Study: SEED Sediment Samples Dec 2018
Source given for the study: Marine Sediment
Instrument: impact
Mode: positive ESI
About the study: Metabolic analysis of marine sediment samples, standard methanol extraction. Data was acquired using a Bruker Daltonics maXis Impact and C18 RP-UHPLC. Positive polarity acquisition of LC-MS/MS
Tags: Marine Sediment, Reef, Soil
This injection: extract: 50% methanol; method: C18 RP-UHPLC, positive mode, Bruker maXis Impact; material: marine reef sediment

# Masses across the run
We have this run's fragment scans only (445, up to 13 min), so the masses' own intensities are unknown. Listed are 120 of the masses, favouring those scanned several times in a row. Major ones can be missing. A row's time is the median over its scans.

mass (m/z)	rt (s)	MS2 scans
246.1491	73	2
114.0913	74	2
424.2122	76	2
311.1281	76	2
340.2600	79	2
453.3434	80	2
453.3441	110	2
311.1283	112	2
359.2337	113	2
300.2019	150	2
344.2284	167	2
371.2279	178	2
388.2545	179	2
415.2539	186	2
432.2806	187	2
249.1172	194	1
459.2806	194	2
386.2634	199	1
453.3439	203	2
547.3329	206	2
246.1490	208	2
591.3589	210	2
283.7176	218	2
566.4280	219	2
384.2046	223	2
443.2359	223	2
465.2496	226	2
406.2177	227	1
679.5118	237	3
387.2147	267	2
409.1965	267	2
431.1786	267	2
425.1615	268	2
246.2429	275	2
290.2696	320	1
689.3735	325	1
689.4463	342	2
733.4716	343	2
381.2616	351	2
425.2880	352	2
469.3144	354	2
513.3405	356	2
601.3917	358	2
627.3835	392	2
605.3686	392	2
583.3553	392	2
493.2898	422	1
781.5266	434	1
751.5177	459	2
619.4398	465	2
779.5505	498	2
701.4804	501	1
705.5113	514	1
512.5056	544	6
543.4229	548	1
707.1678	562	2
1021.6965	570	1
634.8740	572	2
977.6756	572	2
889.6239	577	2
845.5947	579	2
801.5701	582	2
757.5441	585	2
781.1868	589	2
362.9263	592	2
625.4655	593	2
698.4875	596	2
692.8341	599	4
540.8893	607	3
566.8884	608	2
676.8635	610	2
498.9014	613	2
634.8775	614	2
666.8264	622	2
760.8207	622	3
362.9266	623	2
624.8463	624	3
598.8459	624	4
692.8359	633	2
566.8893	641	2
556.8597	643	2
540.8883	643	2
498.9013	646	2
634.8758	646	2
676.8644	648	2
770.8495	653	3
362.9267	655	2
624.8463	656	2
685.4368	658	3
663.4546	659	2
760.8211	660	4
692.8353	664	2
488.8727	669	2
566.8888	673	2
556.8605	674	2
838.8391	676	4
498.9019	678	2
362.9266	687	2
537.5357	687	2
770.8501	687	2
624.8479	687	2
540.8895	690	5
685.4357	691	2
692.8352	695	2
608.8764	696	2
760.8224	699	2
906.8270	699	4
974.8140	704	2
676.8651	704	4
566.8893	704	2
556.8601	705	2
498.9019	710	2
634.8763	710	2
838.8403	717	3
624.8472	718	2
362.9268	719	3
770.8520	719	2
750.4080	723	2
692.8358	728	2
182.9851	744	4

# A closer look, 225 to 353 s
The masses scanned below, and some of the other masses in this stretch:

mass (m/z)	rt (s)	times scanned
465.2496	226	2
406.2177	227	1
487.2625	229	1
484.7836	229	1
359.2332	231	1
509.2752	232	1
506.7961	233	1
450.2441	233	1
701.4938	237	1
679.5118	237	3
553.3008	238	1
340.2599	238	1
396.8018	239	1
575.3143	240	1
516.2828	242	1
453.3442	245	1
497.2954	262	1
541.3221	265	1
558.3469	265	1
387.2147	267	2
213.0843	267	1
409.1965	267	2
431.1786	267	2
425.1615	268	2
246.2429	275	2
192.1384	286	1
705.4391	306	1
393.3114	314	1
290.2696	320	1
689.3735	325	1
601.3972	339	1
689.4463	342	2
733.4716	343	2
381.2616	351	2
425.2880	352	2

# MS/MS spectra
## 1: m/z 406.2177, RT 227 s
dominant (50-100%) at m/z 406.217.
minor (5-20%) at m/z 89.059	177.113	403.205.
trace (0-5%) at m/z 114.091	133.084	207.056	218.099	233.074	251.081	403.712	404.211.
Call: No formula scored well. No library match.

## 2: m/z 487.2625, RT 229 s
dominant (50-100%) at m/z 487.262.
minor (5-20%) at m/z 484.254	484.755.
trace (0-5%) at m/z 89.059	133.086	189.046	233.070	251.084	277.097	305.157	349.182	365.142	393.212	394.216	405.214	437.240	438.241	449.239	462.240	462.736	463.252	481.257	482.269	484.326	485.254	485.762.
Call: No formula scored well. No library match.

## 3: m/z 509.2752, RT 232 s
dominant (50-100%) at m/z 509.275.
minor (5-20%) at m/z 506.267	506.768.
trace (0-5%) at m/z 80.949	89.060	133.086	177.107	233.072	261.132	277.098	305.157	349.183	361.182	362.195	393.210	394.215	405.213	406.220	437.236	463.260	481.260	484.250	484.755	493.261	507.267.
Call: No formula scored well. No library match.

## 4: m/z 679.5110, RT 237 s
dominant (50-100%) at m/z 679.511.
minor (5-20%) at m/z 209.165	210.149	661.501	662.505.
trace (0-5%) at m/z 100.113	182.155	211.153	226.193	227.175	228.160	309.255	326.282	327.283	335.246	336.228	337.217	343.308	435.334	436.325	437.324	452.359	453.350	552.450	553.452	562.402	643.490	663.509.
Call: [M+H]+ of C36H66N6O6; best candidate, uncertain: O=C1CCCCC(=O)NCCCCCCNC(=O)CCCCC(=O)NCCCCCCNC(=O)CCCCC(=O)NCCCCCCN1.
Peak formulas, by exact mass:
100.113 C6H14N+
209.165 C12H21N2O+
210.149 C12H20NO2+
227.175 C12H23N2O2+
335.246 C23H31N2+
336.228 C18H30N3O3+
337.217 C23H29O2+
437.324 C22H41N6O3+
452.359 C24H46N5O3+
643.490 C36H63N6O4+ (loss of 2 H2O)
661.501 C36H65N6O5+ (loss of H2O)
679.511 C36H67N6O6+ precursor
Ranked candidates for C36H66N6O6 [M+H]+:
O=C1CCCCC(=O)NCCCCCCNC(=O)CCCCC(=O)NCCCCCCNC(=O)CCCCC(=O)NCCCCCCN1: 0.60
none of these: 0.40

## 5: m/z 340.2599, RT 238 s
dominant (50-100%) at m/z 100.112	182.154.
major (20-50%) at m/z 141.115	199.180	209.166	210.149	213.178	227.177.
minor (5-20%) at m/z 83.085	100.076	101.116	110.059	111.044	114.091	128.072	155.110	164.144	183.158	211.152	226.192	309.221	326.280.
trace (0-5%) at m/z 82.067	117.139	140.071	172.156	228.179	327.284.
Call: Ion formula probably C18H34N3O3+.
Peak formulas, by exact mass:
83.085 C6H11+
100.076 C5H10NO+
100.112 C6H14N+
111.044 C6H7O2+
114.091 C6H12NO+
140.071 C7H10NO2+
182.154 C11H20NO+ (loss of C7H14N2O2)
199.180 C11H23N2O+ (loss of C7H11NO2)
210.149 C12H20NO2+ (loss of C6H14N2O)
226.192 C12H24N3O+ (loss of C6H10O2)
Ranked candidates for C18H33N3O3 [M+H]+:
O=C1CCCCCNC(=O)CCCCC(=O)NCCCCCCN1 (in silico): 0.23
none of these: 0.77

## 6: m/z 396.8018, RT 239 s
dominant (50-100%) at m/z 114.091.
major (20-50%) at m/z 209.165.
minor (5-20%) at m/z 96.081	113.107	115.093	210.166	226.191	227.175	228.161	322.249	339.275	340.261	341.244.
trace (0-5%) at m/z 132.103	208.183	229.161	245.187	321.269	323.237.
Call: No formula scored well. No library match.

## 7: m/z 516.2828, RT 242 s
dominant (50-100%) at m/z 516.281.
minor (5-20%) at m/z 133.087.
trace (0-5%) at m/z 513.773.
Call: [M+NH4]+ of C22H42O10S; a weak lead is CCCCCCCCCCCCOCCOCCOCCOC(=O)CC(C(=O)O)S(=O)(=O)O or something close to it. This scan alone may not settle the call.
Peak formulas, by exact mass:
133.087 C6H13O3+
516.281 C22H46NO10S+ precursor

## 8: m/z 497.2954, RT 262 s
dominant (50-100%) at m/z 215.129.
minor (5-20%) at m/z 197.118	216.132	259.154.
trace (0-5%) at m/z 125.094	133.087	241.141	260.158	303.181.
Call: Ion formula probably C23H45O11+. Another ion of the same compound would help confirm this.

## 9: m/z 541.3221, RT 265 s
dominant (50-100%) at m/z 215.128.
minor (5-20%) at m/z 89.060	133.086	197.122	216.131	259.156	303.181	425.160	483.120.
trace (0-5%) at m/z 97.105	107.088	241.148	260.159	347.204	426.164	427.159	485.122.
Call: Ion C25H49O12+, likely [M+H]+ of C25H48O12; structure open. This scan alone may not settle the call.
Peak formulas, by exact mass:
89.060 C4H9O2+
133.086 C6H13O3+
215.128 C11H19O4+
303.181 C15H27O6+
Ranked candidates for C25H48O12 [M+H]+:
O=C(CCCCCCCC(=O)OCCOCCOCCOCCO)OCCOCCOCCOCCO (in silico): 0.07
O=C(O)CCCCCCCC(=O)OCCOCCOCCOCCOCCOCCOCCOCCO (in silico): 0.06
none of these: 0.87

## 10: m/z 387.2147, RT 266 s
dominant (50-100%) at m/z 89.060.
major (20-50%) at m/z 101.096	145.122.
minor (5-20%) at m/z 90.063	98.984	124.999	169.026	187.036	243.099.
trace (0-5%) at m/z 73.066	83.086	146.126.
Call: [M+H]+ of C16H35O8P, probably bis[2-(2-butoxyethoxy)ethyl] hydrogen phosphate, CCCCOCCOCCOP(=O)(O)OCCOCCOCCCC. Class: Organic phosphoric acids and derivatives.
Peak formulas, by exact mass:
89.060 C4H9O2+
98.984 H4O4P+
101.096 C6H13O+ (piece *CCOCCCC)
124.999 C2H6O4P+
145.122 C8H17O2+ (piece *CCOCCOCCCC)
169.026 C4H10O5P+
187.036 C4H12O6P+
243.099 C8H20O6P+ (piece *OP(=O)(O)OCCOCCOCCCC)
Ranked candidates for C16H35O8P [M+H]+:
bis[2-(2-butoxyethoxy)ethyl] hydrogen phosphate, CCCCOCCOCCOP(=O)(O)OCCOCCOCCCC: 0.70
none of these: 0.30

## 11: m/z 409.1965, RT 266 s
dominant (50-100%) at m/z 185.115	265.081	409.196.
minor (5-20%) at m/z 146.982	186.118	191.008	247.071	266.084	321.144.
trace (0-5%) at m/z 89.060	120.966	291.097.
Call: Elutes with scan 10, and together they fit one molecule, C16H35O8P, as [M+H]+ there and [M+Na]+ here. [M+Na]+ of C16H35O8P; best candidate, uncertain: bis[2-(2-butoxyethoxy)ethyl] hydrogen phosphate, CCCCOCCOCCOP(=O)(O)OCCOCCOCCCC. Class: Organic phosphoric acids and derivatives.
Peak formulas, by exact mass:
146.982 C2H5NaO4P+
185.115 C8H18NaO3+
191.008 C4H9NaO5P+
247.071 C8H17NaO5P+ (loss of C8H18O3)
265.081 C8H19NaO6P+ (loss of C8H16O2)
321.144 C12H27NaO6P+ (loss of C4H8O2)
409.196 C16H35NaO8P+ precursor
Ranked candidates for C16H35O8P [M+Na]+:
bis[2-(2-butoxyethoxy)ethyl] hydrogen phosphate, CCCCOCCOCCOP(=O)(O)OCCOCCOCCCC: 0.69
none of these: 0.31

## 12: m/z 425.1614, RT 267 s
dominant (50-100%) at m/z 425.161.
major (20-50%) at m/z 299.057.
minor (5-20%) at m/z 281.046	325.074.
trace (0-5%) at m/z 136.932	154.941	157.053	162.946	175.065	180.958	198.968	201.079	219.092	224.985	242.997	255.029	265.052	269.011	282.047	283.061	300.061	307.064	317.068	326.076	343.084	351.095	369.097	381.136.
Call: Likely metal adduct ion.

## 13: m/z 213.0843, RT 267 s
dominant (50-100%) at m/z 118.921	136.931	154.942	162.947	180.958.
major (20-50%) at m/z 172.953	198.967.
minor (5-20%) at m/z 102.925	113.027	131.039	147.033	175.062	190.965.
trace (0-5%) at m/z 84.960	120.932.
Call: Likely inorganic or metal-containing ion.

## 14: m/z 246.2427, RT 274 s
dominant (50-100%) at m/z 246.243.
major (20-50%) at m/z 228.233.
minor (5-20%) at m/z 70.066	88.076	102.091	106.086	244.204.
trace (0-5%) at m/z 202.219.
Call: The ion is C14H32NO2+. This scan alone may not settle the call.

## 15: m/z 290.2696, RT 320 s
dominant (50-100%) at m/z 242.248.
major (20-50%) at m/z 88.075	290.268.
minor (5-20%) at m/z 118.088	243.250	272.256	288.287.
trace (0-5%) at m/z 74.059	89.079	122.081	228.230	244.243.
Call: Ion formula probably C16H36NO3+.
Peak formulas, by exact mass:
88.075 C4H10NO+
242.248 C15H32NO+ (loss of CH4O2)
290.268 C16H36NO3+ precursor
Ranked candidates for C16H36NO3 [M]+:
dodecyl-hydroxy-bis(2-hydroxyethyl)azanium, CCCCCCCCCCCC[N+](O)(CCO)CCO: 0.43
none of these: 0.57

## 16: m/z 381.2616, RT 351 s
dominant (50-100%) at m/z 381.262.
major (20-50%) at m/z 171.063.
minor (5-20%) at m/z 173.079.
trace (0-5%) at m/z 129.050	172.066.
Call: Ion formula probably C20H38NaO5+.
Peak formulas, by exact mass:
171.063 C6H12NaO4+
173.079 C6H14NaO4+
381.262 C20H38NaO5+ precursor

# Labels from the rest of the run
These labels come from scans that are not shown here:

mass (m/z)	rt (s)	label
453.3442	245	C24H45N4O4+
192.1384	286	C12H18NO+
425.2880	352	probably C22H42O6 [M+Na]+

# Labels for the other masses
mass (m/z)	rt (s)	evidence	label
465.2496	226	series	probably an ethoxylated polymer, in a series 44.026 Da apart in neutral mass
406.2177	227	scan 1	not assigned
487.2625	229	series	probably an ethoxylated polymer, in a series 44.026 Da apart in neutral mass
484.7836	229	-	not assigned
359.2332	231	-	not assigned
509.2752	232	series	probably an ethoxylated polymer, in a series 44.026 Da apart in neutral mass
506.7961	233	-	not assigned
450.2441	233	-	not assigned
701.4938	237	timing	probably [M+Na]+ of the molecule that gives 679.5118 (C36H66N6O6), usually a lab contaminant
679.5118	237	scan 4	tentatively O=C1CCCCC(=O)NCCCCCCNC(=O)CCCCC(=O)NCCCCCCNC(=O)CCCCC(=O)NCCCCCCN1, C36H66N6O6 [M+H]+, usually a lab contaminant
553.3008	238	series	probably an ethoxylated polymer, in a series 44.026 Da apart in neutral mass
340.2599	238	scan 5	tentatively C18H34N3O3+
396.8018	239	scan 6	not assigned
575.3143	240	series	probably an ethoxylated polymer, in a series 44.026 Da apart in neutral mass
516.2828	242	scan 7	tentatively CCCCCCCCCCCCOCCOCCOCCOC(=O)CC(C(=O)O)S(=O)(=O)O or an isomer, C22H42O10S [M+NH4]+, usually a lab contaminant
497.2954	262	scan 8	tentatively C23H45O11+
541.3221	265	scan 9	probably C25H48O12 [M+H]+
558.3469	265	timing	probably [M+NH4]+ of the molecule that gives 541.3221 (C25H48O12)
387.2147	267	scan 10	likely bis[2-(2-butoxyethoxy)ethyl] hydrogen phosphate, C16H35O8P [M+H]+, usually a lab contaminant
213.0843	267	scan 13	probably an inorganic or metal-containing ion
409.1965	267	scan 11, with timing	probably [M+Na]+ of the molecule that gives 387.2147 (C16H35O8P), usually a lab contaminant
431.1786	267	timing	probably [M+2Na-H]+ of the molecule that gives 387.2147 (C16H35O8P), usually a lab contaminant
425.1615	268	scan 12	probably a metal adduct ion
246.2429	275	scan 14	probably C14H32NO2+
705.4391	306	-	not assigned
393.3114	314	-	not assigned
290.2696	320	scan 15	tentatively C16H36NO3+
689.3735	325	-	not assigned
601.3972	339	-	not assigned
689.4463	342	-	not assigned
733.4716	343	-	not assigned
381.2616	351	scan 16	tentatively C20H38NaO5+

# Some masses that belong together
- At 237 s, 2 masses probably come from one molecule, tentatively O=C1CCCCC(=O)NCCCCCCNC(=O)CCCCC(=O)NCCCCCCNC(=O)CCCCC(=O)NCCCCCCN1 (C36H66N6O6), usually a lab contaminant: 679.5118 [M+H]+ and 701.4938 [M+Na]+.
- At 265 s, 2 masses probably come from one molecule, C25H48O12: 541.3221 [M+H]+ and 558.3469 [M+NH4]+.
- At 267 s, 3 masses probably come from one molecule, likely bis[2-(2-butoxyethoxy)ethyl] hydrogen phosphate (C16H35O8P), usually a lab contaminant: 387.2147 [M+H]+, 409.1965 [M+Na]+ and 431.1786 [M+2Na-H]+.